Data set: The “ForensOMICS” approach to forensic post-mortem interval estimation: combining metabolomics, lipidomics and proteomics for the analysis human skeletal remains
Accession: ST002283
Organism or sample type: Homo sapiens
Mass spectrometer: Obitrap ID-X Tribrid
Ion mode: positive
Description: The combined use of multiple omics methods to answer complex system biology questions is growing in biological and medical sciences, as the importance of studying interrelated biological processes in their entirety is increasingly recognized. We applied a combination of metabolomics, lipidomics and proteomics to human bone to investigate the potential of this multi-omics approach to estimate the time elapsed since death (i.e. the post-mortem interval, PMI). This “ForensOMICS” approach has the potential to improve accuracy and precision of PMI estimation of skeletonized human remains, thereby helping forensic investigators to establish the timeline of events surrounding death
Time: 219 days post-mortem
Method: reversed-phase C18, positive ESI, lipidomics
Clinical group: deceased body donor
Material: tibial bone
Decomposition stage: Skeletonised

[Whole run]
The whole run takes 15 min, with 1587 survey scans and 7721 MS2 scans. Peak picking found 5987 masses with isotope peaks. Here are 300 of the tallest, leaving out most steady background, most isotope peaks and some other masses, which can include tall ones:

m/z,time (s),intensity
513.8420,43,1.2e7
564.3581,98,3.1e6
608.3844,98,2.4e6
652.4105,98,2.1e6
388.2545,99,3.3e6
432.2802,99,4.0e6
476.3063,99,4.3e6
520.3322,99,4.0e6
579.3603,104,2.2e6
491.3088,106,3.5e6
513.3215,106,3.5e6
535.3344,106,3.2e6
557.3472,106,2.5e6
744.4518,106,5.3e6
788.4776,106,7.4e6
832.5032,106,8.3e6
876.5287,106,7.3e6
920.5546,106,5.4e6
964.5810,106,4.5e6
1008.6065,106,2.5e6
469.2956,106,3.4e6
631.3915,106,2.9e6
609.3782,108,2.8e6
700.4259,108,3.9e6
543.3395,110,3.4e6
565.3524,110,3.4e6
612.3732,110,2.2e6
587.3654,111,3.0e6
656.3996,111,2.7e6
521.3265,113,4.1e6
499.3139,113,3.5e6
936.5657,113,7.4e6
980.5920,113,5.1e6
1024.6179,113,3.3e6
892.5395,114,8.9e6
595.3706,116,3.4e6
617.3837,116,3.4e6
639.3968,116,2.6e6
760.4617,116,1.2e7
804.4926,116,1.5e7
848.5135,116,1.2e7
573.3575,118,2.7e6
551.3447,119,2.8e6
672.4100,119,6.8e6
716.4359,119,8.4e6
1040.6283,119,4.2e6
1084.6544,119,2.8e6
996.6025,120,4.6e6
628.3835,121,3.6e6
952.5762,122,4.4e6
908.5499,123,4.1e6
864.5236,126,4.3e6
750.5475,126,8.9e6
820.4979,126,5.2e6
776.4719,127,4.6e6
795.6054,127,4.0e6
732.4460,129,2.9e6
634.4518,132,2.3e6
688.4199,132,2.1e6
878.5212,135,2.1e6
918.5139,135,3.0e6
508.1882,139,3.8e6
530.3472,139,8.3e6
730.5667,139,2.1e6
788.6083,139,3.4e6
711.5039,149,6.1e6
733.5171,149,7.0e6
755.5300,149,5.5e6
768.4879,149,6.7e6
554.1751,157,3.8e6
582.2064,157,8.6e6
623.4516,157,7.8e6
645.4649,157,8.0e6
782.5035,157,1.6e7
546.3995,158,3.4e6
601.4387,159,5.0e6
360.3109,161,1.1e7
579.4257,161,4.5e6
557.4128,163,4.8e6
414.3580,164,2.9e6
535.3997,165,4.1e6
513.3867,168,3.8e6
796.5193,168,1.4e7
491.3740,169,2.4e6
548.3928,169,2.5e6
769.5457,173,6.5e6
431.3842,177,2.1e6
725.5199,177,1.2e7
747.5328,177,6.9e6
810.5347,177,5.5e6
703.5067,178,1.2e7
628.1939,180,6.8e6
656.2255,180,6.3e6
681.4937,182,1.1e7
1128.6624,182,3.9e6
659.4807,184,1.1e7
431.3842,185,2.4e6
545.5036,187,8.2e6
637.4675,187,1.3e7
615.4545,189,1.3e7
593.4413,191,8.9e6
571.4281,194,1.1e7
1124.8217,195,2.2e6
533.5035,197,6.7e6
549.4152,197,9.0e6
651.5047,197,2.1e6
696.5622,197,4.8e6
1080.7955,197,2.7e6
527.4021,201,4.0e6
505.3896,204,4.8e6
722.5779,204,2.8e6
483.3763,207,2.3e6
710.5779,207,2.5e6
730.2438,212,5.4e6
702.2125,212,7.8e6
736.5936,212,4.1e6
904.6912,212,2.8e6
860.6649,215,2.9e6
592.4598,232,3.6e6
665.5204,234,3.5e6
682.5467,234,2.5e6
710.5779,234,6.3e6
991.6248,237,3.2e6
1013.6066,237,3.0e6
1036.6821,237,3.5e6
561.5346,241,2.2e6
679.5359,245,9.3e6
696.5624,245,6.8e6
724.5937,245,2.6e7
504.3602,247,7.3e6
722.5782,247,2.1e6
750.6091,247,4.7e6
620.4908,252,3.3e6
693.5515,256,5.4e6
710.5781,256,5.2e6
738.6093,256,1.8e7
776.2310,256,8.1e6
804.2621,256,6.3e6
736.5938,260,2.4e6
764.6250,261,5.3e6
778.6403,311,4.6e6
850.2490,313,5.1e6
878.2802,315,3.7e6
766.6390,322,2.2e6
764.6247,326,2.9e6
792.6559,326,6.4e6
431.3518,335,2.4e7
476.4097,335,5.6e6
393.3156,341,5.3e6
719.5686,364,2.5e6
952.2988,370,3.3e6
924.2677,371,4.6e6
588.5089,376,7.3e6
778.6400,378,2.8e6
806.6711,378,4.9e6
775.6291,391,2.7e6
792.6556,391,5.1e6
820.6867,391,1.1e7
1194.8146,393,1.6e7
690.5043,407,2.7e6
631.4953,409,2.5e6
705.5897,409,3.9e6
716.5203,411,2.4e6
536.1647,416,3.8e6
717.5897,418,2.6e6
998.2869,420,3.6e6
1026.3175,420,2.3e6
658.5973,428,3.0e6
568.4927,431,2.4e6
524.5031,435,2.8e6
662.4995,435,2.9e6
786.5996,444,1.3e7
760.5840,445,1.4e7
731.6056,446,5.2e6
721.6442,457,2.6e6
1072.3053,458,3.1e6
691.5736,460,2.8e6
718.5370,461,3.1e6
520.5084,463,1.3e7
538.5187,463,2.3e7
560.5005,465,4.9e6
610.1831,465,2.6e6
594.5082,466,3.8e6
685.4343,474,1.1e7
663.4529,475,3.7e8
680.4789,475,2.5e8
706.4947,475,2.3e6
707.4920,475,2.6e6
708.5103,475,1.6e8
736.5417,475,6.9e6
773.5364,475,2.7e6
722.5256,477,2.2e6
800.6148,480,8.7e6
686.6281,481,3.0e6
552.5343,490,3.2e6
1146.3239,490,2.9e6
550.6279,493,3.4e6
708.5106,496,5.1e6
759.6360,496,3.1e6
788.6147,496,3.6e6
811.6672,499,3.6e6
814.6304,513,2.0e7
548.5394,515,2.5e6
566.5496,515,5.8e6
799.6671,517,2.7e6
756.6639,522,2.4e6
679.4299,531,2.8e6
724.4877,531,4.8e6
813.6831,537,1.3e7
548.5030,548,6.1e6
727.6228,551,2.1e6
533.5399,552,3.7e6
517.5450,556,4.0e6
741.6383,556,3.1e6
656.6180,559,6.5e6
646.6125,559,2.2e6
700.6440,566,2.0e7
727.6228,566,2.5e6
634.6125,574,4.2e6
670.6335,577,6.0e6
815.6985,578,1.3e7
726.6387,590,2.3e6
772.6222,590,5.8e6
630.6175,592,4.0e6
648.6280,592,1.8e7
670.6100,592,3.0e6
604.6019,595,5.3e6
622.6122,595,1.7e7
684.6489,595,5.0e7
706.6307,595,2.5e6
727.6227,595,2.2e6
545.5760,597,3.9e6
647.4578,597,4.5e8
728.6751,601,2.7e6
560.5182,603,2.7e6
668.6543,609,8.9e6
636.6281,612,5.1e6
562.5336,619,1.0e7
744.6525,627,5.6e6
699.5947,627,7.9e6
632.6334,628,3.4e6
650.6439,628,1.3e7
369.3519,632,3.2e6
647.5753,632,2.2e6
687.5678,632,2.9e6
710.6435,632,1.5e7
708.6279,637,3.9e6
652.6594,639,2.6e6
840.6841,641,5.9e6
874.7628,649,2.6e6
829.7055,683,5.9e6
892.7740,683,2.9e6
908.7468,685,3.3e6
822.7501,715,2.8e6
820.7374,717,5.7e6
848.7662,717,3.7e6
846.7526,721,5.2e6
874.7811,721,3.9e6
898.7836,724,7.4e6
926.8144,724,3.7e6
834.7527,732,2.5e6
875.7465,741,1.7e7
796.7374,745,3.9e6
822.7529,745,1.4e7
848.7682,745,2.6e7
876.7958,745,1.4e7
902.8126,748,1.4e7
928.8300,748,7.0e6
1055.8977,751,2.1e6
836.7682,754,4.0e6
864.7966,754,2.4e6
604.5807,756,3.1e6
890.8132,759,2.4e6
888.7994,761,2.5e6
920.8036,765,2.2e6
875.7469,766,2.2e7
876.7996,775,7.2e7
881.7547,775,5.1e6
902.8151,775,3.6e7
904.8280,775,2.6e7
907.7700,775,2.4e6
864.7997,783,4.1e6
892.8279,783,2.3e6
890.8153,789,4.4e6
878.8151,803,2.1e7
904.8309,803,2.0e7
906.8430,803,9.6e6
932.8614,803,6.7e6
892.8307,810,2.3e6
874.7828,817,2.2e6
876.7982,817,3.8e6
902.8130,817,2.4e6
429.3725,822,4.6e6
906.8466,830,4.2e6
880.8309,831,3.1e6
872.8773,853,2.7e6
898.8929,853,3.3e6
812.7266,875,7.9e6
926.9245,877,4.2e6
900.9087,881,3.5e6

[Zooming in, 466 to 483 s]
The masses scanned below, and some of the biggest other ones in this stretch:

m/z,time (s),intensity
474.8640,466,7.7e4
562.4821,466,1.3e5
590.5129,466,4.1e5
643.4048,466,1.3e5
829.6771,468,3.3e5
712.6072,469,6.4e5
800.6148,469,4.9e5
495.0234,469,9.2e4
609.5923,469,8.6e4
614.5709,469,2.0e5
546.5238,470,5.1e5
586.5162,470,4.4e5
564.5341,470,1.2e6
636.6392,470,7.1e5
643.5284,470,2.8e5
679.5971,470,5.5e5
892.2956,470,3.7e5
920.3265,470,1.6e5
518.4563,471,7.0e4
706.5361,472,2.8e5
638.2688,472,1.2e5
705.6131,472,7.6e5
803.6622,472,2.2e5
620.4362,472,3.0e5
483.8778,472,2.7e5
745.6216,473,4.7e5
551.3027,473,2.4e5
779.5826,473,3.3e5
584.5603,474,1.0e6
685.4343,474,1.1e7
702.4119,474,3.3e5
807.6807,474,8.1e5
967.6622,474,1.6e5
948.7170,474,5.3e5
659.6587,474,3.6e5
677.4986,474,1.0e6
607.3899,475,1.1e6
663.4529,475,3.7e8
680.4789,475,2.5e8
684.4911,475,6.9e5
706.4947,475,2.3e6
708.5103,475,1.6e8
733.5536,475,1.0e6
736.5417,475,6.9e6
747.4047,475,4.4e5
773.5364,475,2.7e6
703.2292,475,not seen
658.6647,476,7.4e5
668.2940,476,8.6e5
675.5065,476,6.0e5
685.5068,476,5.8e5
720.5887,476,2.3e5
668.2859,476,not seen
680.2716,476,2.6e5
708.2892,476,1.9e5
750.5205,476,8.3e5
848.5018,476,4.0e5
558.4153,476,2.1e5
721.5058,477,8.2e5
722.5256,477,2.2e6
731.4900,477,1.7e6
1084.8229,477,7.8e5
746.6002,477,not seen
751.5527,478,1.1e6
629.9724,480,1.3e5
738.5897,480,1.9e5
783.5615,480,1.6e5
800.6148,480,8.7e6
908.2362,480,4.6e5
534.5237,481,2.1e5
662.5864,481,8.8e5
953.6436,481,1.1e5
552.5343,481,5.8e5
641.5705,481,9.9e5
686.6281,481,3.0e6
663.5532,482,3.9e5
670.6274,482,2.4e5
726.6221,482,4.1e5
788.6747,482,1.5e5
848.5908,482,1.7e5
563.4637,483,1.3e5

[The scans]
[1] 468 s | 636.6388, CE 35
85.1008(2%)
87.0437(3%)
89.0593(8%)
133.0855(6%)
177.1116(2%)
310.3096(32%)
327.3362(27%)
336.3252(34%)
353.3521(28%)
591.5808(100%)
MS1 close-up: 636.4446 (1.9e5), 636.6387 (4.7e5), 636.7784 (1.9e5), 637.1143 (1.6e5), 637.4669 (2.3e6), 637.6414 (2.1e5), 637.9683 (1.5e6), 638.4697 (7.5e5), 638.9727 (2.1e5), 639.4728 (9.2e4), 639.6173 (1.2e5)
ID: Tentative composition C40H82N3O2+. Confidence 0.61. The spectrum may be mixed.
Possible structures for C40H81N3O2 [M+H]+ (probability): N-[2-[2-(octadecanoylamino)ethylamino]ethyl]octadecanamide, CCCCCCCCCCCCCCCCCC(=O)NCCNCCNC(=O)CCCCCCCCCCCCCCCCC 0.26; not listed 0.74
Annotated peaks: m/z 591.5808 C38H75N2O2+ loss of C2H7N; m/z 353.3521 C22H45N2O+; m/z 336.3252 C22H42NO+; m/z 327.3362 C20H43N2O+; m/z 310.3096 C20H40NO+

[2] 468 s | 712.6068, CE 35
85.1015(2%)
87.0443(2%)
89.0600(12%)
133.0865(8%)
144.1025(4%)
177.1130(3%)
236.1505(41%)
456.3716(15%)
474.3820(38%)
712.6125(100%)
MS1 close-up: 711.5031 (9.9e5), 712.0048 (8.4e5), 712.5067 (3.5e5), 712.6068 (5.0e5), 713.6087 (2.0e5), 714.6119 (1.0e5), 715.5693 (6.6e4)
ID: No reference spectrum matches. No formula scored well. Low-mass fragments fit 89.0600 C4H9O2+, 87.0443 C4H7O2+, 85.1015 C6H13+. Commonly read as 89.0600 (polyethylene glycol unit), though other structures fit. The spectrum may be mixed.

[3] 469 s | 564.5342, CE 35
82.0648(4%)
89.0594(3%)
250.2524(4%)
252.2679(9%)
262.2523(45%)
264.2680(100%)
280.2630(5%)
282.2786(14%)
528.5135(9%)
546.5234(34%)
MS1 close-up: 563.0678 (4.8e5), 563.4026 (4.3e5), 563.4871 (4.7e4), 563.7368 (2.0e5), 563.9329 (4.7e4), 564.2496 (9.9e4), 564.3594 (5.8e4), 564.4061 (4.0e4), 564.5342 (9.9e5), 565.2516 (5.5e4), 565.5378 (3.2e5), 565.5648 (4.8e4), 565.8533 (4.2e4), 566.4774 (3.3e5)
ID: Level 3: Cer 36:2;O2 | C36H69NO3 | [M+H]+.
Annotated peaks: m/z 546.5234 C36H68NO2+ loss of H2O; m/z 528.5135 C36H66NO+ loss of 2 H2O; m/z 282.2786 C18H36NO+; m/z 280.2630 C18H34NO+; m/z 264.2680 C18H34N+; m/z 262.2523 C18H32N+; m/z 252.2679 C17H34N+; m/z 250.2524 C17H32N+; m/z 82.0648 C5H8N+

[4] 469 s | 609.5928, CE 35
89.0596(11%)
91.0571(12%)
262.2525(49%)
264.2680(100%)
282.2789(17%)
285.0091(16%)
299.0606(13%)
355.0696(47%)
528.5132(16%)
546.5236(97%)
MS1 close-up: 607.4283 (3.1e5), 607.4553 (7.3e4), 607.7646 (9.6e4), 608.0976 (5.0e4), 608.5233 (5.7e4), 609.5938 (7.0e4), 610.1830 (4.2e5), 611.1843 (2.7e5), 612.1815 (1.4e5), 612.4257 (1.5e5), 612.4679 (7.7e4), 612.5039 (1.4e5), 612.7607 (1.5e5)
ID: A weak lead: Cer 38:2;O2, C38H73NO3, [M+NH4]+. Confidence 0.57. The spectrum may be mixed.
Annotated peaks: m/z 546.5236 C36H68NO2+; m/z 528.5132 C36H66NO+; m/z 282.2789 C18H36NO+; m/z 264.2680 C18H34N+; m/z 262.2525 C18H32N+

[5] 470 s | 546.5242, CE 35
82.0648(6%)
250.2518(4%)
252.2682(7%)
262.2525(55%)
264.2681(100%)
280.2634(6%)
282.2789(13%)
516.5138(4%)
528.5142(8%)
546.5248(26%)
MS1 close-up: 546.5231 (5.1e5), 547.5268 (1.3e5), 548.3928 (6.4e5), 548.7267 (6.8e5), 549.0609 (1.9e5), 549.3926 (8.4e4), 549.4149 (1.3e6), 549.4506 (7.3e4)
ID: Comes out with scan 3, and together they fit one molecule, C36H69NO3, as [M+H]+ there and [M+H-H2O]+ here. That would make the ion C36H68NO2+.
Annotated peaks: m/z 546.5248 C36H68NO2+ (precursor); m/z 528.5142 C36H66NO+ loss of H2O; m/z 516.5138 C35H66NO+ loss of CH2O; m/z 282.2789 C18H36NO+; m/z 280.2634 C18H34NO+; m/z 264.2681 C18H34N+; m/z 262.2525 C18H32N+; m/z 252.2682 C17H34N+; m/z 82.0648 C5H8N+

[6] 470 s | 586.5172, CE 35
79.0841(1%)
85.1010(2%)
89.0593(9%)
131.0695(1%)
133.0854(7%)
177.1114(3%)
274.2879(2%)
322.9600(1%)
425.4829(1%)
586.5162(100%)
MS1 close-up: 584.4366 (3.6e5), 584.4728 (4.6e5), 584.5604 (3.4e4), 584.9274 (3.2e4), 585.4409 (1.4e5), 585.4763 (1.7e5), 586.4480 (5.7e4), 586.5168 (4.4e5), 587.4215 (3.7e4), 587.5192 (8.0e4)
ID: Appears at about the same time as scan 3, and the two masses fit one molecule, C36H69NO3, as [M+H]+ there and [M+Na]+ here. Probably Cer 36:2;O2, C36H69NO3, as [M+Na]+. Another ion of the same compound would help confirm this. Confidence 0.87.
Annotated peaks: m/z 586.5162 C36H69NNaO3+ (precursor); m/z 131.0695 C6H11O3+; m/z 85.1010 C6H13+

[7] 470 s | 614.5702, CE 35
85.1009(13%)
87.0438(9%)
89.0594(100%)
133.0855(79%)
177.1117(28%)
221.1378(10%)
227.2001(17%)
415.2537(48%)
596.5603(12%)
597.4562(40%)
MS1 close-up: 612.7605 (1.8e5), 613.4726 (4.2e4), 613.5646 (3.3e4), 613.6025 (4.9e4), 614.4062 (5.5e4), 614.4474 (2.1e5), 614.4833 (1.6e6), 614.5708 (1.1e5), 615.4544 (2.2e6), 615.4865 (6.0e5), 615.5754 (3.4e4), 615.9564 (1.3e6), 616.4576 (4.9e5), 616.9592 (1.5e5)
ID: Tentative composition C37H76NO5+. Confidence 0.56. The spectrum may be mixed.
Annotated peaks: m/z 596.5603 C37H74NO4+ loss of H2O; m/z 227.2001 C14H27O2+; m/z 87.0438 C4H7O2+; m/z 85.1009 C6H13+

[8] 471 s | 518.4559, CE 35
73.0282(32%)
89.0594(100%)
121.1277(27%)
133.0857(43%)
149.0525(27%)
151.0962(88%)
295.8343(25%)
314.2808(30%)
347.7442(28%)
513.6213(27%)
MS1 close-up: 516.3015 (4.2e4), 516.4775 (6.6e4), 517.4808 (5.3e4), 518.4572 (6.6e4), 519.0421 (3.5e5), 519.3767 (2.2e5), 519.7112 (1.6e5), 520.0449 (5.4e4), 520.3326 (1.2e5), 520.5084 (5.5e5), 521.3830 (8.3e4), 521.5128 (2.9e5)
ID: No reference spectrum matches. No formula scored well. Low-mass fragments fit 151.0962 C6H15O4+, 89.0594 C4H9O2+, 73.0282 C3H5O2+. Commonly read as 89.0594 (polyethylene glycol unit), though other structures fit. The spectrum may be mixed.

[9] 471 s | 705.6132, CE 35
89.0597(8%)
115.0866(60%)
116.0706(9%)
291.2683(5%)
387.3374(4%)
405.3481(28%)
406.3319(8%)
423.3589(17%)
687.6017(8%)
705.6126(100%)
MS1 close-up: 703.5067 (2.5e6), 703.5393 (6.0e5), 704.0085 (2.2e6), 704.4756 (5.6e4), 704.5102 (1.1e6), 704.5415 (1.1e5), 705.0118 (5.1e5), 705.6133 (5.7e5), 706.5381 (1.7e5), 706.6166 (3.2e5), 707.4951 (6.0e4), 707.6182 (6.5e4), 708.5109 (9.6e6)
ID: Likely formula C43H80N2O5 ([M+H]+, ion C43H81N2O5+). Confidence 0.95.
Possible structures for C43H80N2O5 [M+H]+ (probability): CCCCCCCCC=CCCCCCCCC(=O)OC(CCCCCCCC=CCCCCCCCC)CC(=O)NC(CCCN)C(=O)O (in silico) 0.19; CCCCCCCCC=CCCCCCCCC(=O)OC(C=CCCCCCCCC)CCCCCCCCC(=O)NC(CCCN)C(=O)O 0.06; not listed 0.75
Annotated peaks: m/z 705.6126 C43H81N2O5+ (precursor); m/z 687.6017 C43H79N2O4+ loss of H2O; m/z 406.3319 C25H44NO3+; m/z 387.3374 C25H43N2O+; m/z 291.2683 C20H35O+; m/z 116.0706 C5H10NO2+; m/z 115.0866 C5H11N2O+

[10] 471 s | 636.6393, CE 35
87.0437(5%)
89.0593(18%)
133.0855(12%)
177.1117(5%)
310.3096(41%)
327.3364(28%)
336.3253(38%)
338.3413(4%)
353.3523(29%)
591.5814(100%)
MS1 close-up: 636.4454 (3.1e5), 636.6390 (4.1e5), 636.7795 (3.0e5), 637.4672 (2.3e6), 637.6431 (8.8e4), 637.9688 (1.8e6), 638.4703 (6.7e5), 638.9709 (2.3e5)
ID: Tentative composition C40H82N3O2+. Confidence 0.61. The spectrum may be mixed.
Possible structures for C40H81N3O2 [M+H]+ (probability): N-[2-[2-(octadecanoylamino)ethylamino]ethyl]octadecanamide, CCCCCCCCCCCCCCCCCC(=O)NCCNCCNC(=O)CCCCCCCCCCCCCCCCC 0.26; not listed 0.74
Annotated peaks: m/z 591.5814 C38H75N2O2+ loss of C2H7N; m/z 353.3523 C22H45N2O+; m/z 338.3413 C22H44NO+; m/z 336.3253 C22H42NO+; m/z 327.3364 C20H43N2O+; m/z 310.3096 C20H40NO+; m/z 87.0437 C4H7O2+

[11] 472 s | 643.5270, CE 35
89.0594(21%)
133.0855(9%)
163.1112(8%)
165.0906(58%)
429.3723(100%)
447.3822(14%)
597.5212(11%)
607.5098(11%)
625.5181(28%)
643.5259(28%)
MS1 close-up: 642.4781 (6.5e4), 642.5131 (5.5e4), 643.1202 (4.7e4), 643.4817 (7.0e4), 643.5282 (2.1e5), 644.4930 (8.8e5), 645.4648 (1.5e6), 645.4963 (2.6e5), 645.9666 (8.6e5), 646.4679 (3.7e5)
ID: Likely formula C41H70O5 ([M+H]+, ion C41H71O5+). Confidence 0.86.
Annotated peaks: m/z 643.5259 C41H71O5+ (precursor); m/z 625.5181 C41H69O4+ loss of H2O; m/z 597.5212 C40H69O3+ loss of CH2O2; m/z 447.3822 C29H51O3+; m/z 429.3723 C29H49O2+; m/z 165.0906 C10H13O2+; m/z 163.1112 C11H15O+

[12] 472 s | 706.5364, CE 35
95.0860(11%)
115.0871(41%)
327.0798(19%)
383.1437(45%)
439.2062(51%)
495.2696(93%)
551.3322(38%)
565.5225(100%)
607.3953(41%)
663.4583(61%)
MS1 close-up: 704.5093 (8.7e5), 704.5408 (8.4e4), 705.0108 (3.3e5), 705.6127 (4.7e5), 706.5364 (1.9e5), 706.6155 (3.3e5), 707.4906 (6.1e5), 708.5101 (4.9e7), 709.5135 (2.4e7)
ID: Composition C38H77NO8P+; not identified further. The spectrum may be mixed.

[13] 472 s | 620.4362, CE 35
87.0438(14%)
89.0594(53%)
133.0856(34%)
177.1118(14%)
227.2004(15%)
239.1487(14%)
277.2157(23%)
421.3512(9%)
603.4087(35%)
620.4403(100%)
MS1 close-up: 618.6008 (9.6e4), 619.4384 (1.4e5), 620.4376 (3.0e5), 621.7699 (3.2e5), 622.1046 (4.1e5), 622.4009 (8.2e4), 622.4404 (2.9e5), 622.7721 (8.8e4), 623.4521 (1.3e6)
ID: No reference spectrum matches. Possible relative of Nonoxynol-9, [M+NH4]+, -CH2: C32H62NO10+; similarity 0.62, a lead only. No formula scored well. Neutral losses: NH3 to 603.4087. Low-mass fragments fit 89.0594 C4H9O2+, 87.0438 C4H7O2+. Commonly read as 89.0594 (polyethylene glycol unit), though other structures fit.

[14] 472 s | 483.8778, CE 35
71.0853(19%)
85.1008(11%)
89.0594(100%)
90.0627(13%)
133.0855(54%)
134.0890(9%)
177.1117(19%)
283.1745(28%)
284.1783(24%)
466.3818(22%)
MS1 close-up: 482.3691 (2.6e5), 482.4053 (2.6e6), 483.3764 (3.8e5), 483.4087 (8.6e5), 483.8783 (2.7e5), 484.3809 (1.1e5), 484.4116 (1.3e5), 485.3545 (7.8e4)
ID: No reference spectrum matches. No formula scored well. Low-mass fragments fit 89.0594 C4H9O2+, 85.1008 C6H13+, 71.0853 C5H11+. Commonly read as 89.0594 (polyethylene glycol unit), though other structures fit. The spectrum may be mixed.

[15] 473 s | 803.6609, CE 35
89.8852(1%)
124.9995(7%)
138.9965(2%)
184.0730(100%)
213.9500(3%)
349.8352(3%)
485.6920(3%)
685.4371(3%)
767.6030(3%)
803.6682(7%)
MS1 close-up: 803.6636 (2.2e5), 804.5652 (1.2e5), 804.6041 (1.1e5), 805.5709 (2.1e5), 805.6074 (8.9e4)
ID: Likely formula C45H91N2O7P ([M+H]+, ion C45H92N2O7P+). Confidence 0.80.
Annotated peaks: m/z 803.6682 C45H92N2O7P+ (precursor); m/z 184.0730 C5H15NO4P+; m/z 124.9995 C2H6O4P+

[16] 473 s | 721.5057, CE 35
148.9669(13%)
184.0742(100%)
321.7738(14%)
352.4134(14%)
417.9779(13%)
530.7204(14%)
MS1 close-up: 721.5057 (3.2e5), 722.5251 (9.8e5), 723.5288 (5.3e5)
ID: Tentative composition C44H70N2O4P+. Another ion of the same compound would help confirm this. Confidence 0.79.

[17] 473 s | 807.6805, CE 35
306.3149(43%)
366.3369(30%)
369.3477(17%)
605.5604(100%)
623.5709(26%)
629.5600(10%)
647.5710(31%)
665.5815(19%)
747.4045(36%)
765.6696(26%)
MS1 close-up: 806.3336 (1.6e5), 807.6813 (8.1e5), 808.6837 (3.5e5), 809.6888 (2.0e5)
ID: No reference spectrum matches. No formula scored well. Neutral losses: C2H2O to 765.6696.

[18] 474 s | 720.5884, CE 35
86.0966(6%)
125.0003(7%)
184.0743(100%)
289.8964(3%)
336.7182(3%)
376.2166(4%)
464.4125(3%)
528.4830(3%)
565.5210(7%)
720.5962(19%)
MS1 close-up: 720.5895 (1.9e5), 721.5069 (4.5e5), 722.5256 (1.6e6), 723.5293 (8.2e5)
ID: Probably PC O-32:0, C40H82NO7P, as [M+H]+. Confidence 0.83.
Annotated peaks: m/z 720.5962 C40H83NO7P+ (precursor); m/z 125.0003 C2H6O4P+; m/z 86.0966 C5H12N+

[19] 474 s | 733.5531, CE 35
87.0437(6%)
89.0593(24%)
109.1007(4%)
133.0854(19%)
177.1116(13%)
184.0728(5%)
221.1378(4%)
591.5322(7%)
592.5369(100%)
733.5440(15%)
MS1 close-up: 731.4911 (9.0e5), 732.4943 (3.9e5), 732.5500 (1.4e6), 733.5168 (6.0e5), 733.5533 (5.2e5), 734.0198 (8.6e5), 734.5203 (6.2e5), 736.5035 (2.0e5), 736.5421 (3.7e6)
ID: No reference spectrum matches. No formula scored well. Low-mass fragments fit 89.0593 C4H9O2+, 87.0437 C4H7O2+. Commonly read as 89.0593 (polyethylene glycol unit), though other structures fit. The spectrum may be mixed.

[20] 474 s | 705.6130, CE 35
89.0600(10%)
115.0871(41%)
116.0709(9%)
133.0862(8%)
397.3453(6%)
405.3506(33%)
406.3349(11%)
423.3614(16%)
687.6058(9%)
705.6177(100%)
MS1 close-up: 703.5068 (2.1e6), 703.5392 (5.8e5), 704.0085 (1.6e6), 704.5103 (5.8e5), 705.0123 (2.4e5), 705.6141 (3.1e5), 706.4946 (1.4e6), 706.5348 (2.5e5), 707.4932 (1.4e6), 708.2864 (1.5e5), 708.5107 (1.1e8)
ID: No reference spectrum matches. No formula scored well. Low-mass fragments fit 116.0709 C5H10NO2+, 89.0600 C4H9O2+. Commonly read as 89.0600 (polyethylene glycol unit), though other structures fit.

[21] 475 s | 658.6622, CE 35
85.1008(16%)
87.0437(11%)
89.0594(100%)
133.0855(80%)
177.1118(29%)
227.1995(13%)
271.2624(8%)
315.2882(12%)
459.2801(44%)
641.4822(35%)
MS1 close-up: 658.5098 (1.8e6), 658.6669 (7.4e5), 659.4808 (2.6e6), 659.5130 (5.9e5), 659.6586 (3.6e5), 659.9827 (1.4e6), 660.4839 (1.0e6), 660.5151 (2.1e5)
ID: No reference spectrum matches. No formula scored well. Low-mass fragments fit 89.0594 C4H9O2+, 87.0437 C4H7O2+, 85.1008 C6H13+. Commonly read as 89.0594 (polyethylene glycol unit), though other structures fit. The spectrum may be mixed.

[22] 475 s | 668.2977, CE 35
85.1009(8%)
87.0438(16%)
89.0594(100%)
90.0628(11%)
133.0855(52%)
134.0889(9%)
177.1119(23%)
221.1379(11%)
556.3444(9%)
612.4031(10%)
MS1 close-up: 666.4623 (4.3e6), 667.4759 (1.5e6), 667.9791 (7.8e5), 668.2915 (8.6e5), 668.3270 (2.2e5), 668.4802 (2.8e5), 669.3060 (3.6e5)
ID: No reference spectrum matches. No formula scored well. Low-mass fragments fit 89.0594 C4H9O2+, 87.0438 C4H7O2+, 85.1009 C6H13+. Commonly read as 89.0594 (polyethylene glycol unit), though other structures fit. The spectrum may be mixed.

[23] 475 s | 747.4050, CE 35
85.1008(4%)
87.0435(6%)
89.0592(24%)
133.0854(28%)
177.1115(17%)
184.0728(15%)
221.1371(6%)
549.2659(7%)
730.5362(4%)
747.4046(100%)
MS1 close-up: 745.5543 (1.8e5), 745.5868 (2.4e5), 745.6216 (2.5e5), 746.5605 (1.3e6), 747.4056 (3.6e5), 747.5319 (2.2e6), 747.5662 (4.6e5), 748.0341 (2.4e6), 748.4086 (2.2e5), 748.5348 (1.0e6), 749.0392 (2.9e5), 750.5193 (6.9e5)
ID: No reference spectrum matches. No formula scored well. Low-mass fragments fit 89.0592 C4H9O2+, 87.0435 C4H7O2+, 85.1008 C6H13+. Commonly read as 89.0592 (polyethylene glycol unit), though other structures fit. The spectrum may be mixed.

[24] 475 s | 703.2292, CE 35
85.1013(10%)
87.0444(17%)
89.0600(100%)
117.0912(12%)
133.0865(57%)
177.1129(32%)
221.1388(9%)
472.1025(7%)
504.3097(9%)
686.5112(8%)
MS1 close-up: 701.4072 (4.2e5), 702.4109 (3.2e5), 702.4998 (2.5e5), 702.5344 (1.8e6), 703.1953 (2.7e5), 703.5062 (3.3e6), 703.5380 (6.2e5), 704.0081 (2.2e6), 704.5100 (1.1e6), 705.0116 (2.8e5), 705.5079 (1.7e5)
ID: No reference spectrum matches. No formula scored well. Low-mass fragments fit 117.0912 C6H13O2+, 89.0600 C4H9O2+, 87.0444 C4H7O2+, 85.1013 C6H13+. Commonly read as 89.0600 (polyethylene glycol unit), though other structures fit.

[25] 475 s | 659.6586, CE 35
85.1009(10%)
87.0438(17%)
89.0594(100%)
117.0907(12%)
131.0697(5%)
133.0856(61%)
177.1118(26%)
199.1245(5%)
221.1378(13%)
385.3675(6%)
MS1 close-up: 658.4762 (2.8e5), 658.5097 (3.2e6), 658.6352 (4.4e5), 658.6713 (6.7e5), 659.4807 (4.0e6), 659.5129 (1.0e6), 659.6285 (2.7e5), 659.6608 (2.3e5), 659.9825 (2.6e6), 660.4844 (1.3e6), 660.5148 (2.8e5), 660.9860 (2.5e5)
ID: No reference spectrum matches. No formula scored well. Low-mass fragments fit 117.0907 C6H13O2+, 89.0594 C4H9O2+, 87.0438 C4H7O2+, 85.1009 C6H13+. Commonly read as 89.0594 (polyethylene glycol unit), though other structures fit. The spectrum may be mixed.

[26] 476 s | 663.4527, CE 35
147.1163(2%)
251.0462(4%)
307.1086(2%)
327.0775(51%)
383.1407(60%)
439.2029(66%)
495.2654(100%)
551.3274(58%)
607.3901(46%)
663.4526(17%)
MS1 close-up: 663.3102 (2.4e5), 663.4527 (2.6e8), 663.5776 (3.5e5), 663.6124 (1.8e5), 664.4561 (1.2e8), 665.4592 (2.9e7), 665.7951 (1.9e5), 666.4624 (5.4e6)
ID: Likely Tris(2,4-di-tert-butylphenyl)phosphate, CC(C)(C)c1ccc(OP(=O)(Oc2ccc(C(C)(C)C)cc2C(C)(C)C)Oc2ccc(C(C)(C)C)cc2C(C)(C)C)c(C(C)(C)C)c1 or a close isomer (C42H63O4P, [M+H]+). Confidence 0.79.
Possible structures for C42H63O4P [M+H]+ (probability): Tris(2,4-di-tert-butylphenyl)phosphate, CC(C)(C)c1ccc(OP(=O)(Oc2ccc(C(C)(C)C)cc2C(C)(C)C)Oc2ccc(C(C)(C)C)cc2C(C)(C)C)c(C(C)(C)C)c1 0.31; tris(3,5-ditert-butylphenyl) phosphate, CC(C)(C)c1cc(OP(=O)(Oc2cc(C(C)(C)C)cc(C(C)(C)C)c2)Oc2cc(C(C)(C)C)cc(C(C)(C)C)c2)cc(C(C)(C)C)c1 0.05; tris[2-(2,4,4-trimethylpentan-2-yl)phenyl] phosphate, CC(C)(C)CC(C)(C)c1ccccc1OP(=O)(Oc1ccccc1C(C)(C)CC(C)(C)C)Oc1ccccc1C(C)(C)CC(C)(C)C 0.05; not listed 0.59
Annotated peaks: m/z 663.4526 C42H64O4P+ (precursor); m/z 607.3901 C38H56O4P+ loss of C4H8; m/z 551.3274 C34H48O4P+; m/z 495.2654 C30H40O4P+; m/z 439.2029 C26H32O4P+; m/z 383.1407 C22H24O4P+; m/z 327.0775 C18H16O4P+; m/z 251.0462 C12H12O4P+

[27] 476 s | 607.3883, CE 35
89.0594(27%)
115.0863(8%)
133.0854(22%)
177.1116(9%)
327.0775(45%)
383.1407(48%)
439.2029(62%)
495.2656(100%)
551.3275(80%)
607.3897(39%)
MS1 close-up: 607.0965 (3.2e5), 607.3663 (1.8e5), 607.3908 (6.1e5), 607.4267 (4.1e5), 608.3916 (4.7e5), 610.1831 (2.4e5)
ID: Elutes with scan 26, whose fragments include this mass, so it may be a piece formed before the scan. Going by this scan only: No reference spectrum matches. No formula scored well. Low-mass fragments fit 115.0863 C5H11N2O+, 89.0594 C4H9O2+. Commonly read as 89.0594 (polyethylene glycol unit), though other structures fit. The spectrum may be mixed.

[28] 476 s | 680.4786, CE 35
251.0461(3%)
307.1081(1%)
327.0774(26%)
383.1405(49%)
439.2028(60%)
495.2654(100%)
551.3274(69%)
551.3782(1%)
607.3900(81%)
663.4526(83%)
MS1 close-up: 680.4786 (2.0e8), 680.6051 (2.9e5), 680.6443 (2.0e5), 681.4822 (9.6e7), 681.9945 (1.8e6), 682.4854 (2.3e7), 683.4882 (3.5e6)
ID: Appears at about the same time as scan 26, and together they fit one molecule, C42H63O4P, as [M+H]+ there and [M+NH4]+ here. Likely Tris(2,4-di-tert-butylphenyl)phosphate, CC(C)(C)c1ccc(OP(=O)(Oc2ccc(C(C)(C)C)cc2C(C)(C)C)Oc2ccc(C(C)(C)C)cc2C(C)(C)C)c(C(C)(C)C)c1 (C42H63O4P, [M+NH4]+). Confidence 0.71.
Possible structures for C42H63O4P [M+NH4]+ (probability): Tris(2,4-di-tert-butylphenyl)phosphate, CC(C)(C)c1ccc(OP(=O)(Oc2ccc(C(C)(C)C)cc2C(C)(C)C)Oc2ccc(C(C)(C)C)cc2C(C)(C)C)c(C(C)(C)C)c1 0.71; tris(3,5-ditert-butylphenyl) phosphate, CC(C)(C)c1cc(OP(=O)(Oc2cc(C(C)(C)C)cc(C(C)(C)C)c2)Oc2cc(C(C)(C)C)cc(C(C)(C)C)c2)cc(C(C)(C)C)c1 0.04; not listed 0.25
Annotated peaks: m/z 663.4526 C42H64O4P+ loss of NH3; m/z 607.3900 C38H56O4P+ loss of C4H11N; m/z 551.3274 C34H48O4P+; m/z 495.2654 C30H40O4P+; m/z 439.2028 C26H32O4P+; m/z 383.1405 C22H24O4P+; m/z 327.0774 C18H16O4P+

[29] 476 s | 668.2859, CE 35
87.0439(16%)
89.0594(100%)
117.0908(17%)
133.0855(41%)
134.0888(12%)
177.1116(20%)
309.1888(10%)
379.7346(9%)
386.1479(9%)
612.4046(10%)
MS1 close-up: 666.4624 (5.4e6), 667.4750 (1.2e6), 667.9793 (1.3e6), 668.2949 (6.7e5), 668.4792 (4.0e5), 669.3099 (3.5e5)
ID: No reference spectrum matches. No formula scored well. Low-mass fragments fit 117.0908 C6H13O2+, 89.0594 C4H9O2+, 87.0439 C4H7O2+. Commonly read as 89.0594 (polyethylene glycol unit), though other structures fit.

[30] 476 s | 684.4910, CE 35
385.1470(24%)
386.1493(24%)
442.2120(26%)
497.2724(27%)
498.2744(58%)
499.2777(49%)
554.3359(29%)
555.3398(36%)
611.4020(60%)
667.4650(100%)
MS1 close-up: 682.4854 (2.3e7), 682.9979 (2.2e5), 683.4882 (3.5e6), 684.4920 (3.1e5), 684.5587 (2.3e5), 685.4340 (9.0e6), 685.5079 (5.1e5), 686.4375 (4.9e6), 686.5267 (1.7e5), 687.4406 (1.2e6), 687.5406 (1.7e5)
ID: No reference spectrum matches. No formula scored well. Neutral losses: NH3 to 667.4650.

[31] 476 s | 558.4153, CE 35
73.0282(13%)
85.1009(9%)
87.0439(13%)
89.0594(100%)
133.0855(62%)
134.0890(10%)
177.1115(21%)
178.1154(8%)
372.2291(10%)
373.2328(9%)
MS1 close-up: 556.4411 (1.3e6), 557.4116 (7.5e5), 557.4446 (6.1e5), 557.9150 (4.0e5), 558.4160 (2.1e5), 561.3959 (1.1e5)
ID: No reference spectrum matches. No formula scored well. Low-mass fragments fit 89.0594 C4H9O2+, 87.0439 C4H7O2+, 85.1009 C6H13+, 73.0282 C3H5O2+. Commonly read as 89.0594 (polyethylene glycol unit), though other structures fit. The spectrum may be mixed.

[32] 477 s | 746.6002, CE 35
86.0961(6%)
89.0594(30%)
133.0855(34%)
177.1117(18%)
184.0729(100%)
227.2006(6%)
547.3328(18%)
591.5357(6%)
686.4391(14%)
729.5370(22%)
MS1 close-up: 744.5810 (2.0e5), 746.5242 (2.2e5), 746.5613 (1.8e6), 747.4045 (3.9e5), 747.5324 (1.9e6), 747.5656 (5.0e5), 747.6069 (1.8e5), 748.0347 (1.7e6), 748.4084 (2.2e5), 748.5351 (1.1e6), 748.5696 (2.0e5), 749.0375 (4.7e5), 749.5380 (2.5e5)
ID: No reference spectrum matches. No formula scored well. Low-mass fragments fit 89.0594 C4H9O2+, 86.0961 C5H12N+. Commonly read as 89.0594 (polyethylene glycol unit), though other structures fit.

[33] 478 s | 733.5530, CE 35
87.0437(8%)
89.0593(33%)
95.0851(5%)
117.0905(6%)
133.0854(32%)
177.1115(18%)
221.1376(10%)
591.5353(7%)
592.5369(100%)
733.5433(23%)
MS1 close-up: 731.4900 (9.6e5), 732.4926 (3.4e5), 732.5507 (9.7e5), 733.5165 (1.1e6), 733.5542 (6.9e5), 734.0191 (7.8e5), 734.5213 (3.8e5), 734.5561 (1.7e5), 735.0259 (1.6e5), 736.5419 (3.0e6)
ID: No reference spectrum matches. No formula scored well. Low-mass fragments fit 117.0905 C6H13O2+, 95.0851 C7H11+, 89.0593 C4H9O2+, 87.0437 C4H7O2+. Commonly read as 89.0593 (polyethylene glycol unit), though other structures fit. The spectrum may be mixed.

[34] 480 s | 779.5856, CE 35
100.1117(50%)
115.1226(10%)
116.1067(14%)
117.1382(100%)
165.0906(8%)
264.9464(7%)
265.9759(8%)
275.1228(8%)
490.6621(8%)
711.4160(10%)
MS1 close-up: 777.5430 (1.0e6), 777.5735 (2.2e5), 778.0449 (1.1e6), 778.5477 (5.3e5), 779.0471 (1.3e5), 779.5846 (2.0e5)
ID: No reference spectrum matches. No formula scored well. Low-mass fragments fit 117.1382 C6H17N2+, 116.1067 C6H14NO+, 115.1226 C6H15N2+, 100.1117 C6H14N+.

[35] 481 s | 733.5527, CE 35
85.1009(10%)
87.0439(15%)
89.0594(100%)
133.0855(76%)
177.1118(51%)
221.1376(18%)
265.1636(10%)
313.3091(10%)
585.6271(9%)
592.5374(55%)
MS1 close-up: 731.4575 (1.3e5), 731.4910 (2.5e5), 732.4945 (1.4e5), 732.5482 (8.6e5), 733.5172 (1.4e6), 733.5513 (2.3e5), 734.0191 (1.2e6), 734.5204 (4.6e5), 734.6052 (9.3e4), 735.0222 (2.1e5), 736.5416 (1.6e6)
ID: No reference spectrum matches. No formula scored well. Low-mass fragments fit 89.0594 C4H9O2+, 87.0439 C4H7O2+, 85.1009 C6H13+. Commonly read as 89.0594 (polyethylene glycol unit), though other structures fit. The spectrum may be mixed.

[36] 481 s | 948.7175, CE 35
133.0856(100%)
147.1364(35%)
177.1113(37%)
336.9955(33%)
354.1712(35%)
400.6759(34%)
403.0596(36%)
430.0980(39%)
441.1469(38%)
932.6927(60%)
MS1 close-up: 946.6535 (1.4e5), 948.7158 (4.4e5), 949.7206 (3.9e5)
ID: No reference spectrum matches. No formula scored well.

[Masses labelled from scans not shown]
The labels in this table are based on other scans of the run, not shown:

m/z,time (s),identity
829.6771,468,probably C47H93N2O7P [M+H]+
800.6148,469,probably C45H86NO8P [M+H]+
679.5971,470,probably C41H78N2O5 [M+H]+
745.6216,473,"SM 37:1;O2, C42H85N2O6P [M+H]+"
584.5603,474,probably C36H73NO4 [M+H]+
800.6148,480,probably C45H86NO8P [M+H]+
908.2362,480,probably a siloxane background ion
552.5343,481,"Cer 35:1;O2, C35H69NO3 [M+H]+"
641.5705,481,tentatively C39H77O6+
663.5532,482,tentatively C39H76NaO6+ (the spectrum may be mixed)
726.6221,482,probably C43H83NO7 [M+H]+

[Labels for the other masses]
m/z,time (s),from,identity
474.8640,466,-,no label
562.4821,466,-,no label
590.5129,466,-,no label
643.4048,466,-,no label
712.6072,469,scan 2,no label
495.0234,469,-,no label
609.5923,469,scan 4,"tentatively Cer 38:2;O2, C38H73NO3 [M+NH4]+ (the spectrum may be mixed)"
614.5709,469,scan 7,tentatively C37H76NO5+ (the spectrum may be mixed)
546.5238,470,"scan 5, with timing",probably [M+H-H2O]+ of the molecule that gives 564.5341 (Cer 36:2;O2)
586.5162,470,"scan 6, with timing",probably [M+Na]+ of the molecule that gives 564.5341 (Cer 36:2;O2)
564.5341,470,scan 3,"Cer 36:2;O2, C36H69NO3 [M+H]+"
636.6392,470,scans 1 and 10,tentatively C40H82N3O2+ (the spectrum may be mixed)
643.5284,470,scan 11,probably C41H70O5 [M+H]+
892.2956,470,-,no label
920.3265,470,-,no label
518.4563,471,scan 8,no label
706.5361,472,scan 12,probably C38H77NO8P+ (the spectrum may be mixed)
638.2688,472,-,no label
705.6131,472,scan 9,probably C43H80N2O5 [M+H]+
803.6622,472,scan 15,probably C45H91N2O7P [M+H]+
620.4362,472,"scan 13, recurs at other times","no label (perhaps background, or a peak's tail)"
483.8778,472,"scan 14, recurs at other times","no label (perhaps background, or a peak's tail)"
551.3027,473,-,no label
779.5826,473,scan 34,no label
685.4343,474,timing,"probably [M+Na]+ of the molecule that gives 663.4529 (likely Tris(2,4-di-tert-butylphenyl)phosphate or an isomer), usually a lab contaminant"
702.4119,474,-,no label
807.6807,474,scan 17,no label
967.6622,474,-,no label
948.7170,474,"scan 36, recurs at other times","no label (perhaps background, or a peak's tail)"
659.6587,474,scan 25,no label
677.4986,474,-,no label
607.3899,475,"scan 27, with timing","probably an in-source fragment of the molecule that gives 663.4529 (likely Tris(2,4-di-tert-butylphenyl)phosphate or an isomer), usually a lab contaminant"
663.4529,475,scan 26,"likely Tris(2,4-di-tert-butylphenyl)phosphate or an isomer, C42H63O4P [M+H]+, usually a lab contaminant"
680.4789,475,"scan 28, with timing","probably [M+NH4]+ of the molecule that gives 663.4529 (likely Tris(2,4-di-tert-butylphenyl)phosphate or an isomer), usually a lab contaminant"
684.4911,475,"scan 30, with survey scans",probably an isotope peak of 680.4789
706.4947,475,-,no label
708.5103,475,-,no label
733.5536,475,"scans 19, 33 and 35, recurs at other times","no label (perhaps background, or a peak's tail)"
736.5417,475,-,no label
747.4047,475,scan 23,no label
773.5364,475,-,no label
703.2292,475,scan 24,no label
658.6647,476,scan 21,no label
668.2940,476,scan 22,no label
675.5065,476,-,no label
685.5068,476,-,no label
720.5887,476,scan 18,"likely PC O-32:0, C40H82NO7P [M+H]+"
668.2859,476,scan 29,no label
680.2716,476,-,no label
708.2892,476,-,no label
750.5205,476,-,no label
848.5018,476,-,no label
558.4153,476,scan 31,no label
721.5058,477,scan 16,tentatively C44H70N2O4P+
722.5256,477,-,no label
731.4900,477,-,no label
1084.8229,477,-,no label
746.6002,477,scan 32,no label
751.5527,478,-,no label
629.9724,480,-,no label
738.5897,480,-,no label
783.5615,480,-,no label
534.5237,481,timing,probably [M+H-H2O]+ of the molecule that gives 552.5343 (Cer 35:1;O2)
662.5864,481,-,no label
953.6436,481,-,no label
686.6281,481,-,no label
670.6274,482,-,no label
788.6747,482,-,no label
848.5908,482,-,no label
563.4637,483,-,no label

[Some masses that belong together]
- At 470 s, 3 masses probably come from one molecule, Cer 36:2;O2 (C36H69NO3): 564.5341 [M+H]+, 586.5162 [M+Na]+ and 546.5238 [M+H-H2O]+.
- At 475 s, 4 masses probably come from one molecule, likely Tris(2,4-di-tert-butylphenyl)phosphate or an isomer (C42H63O4P), usually a lab contaminant: 663.4529 [M+H]+, 685.4343 [M+Na]+, 680.4789 [M+NH4]+ and 607.3899 fragment.
- At 481 s, 2 masses probably come from one molecule, Cer 35:1;O2 (C35H69NO3): 552.5343 [M+H]+ and 534.5237 [M+H-H2O]+.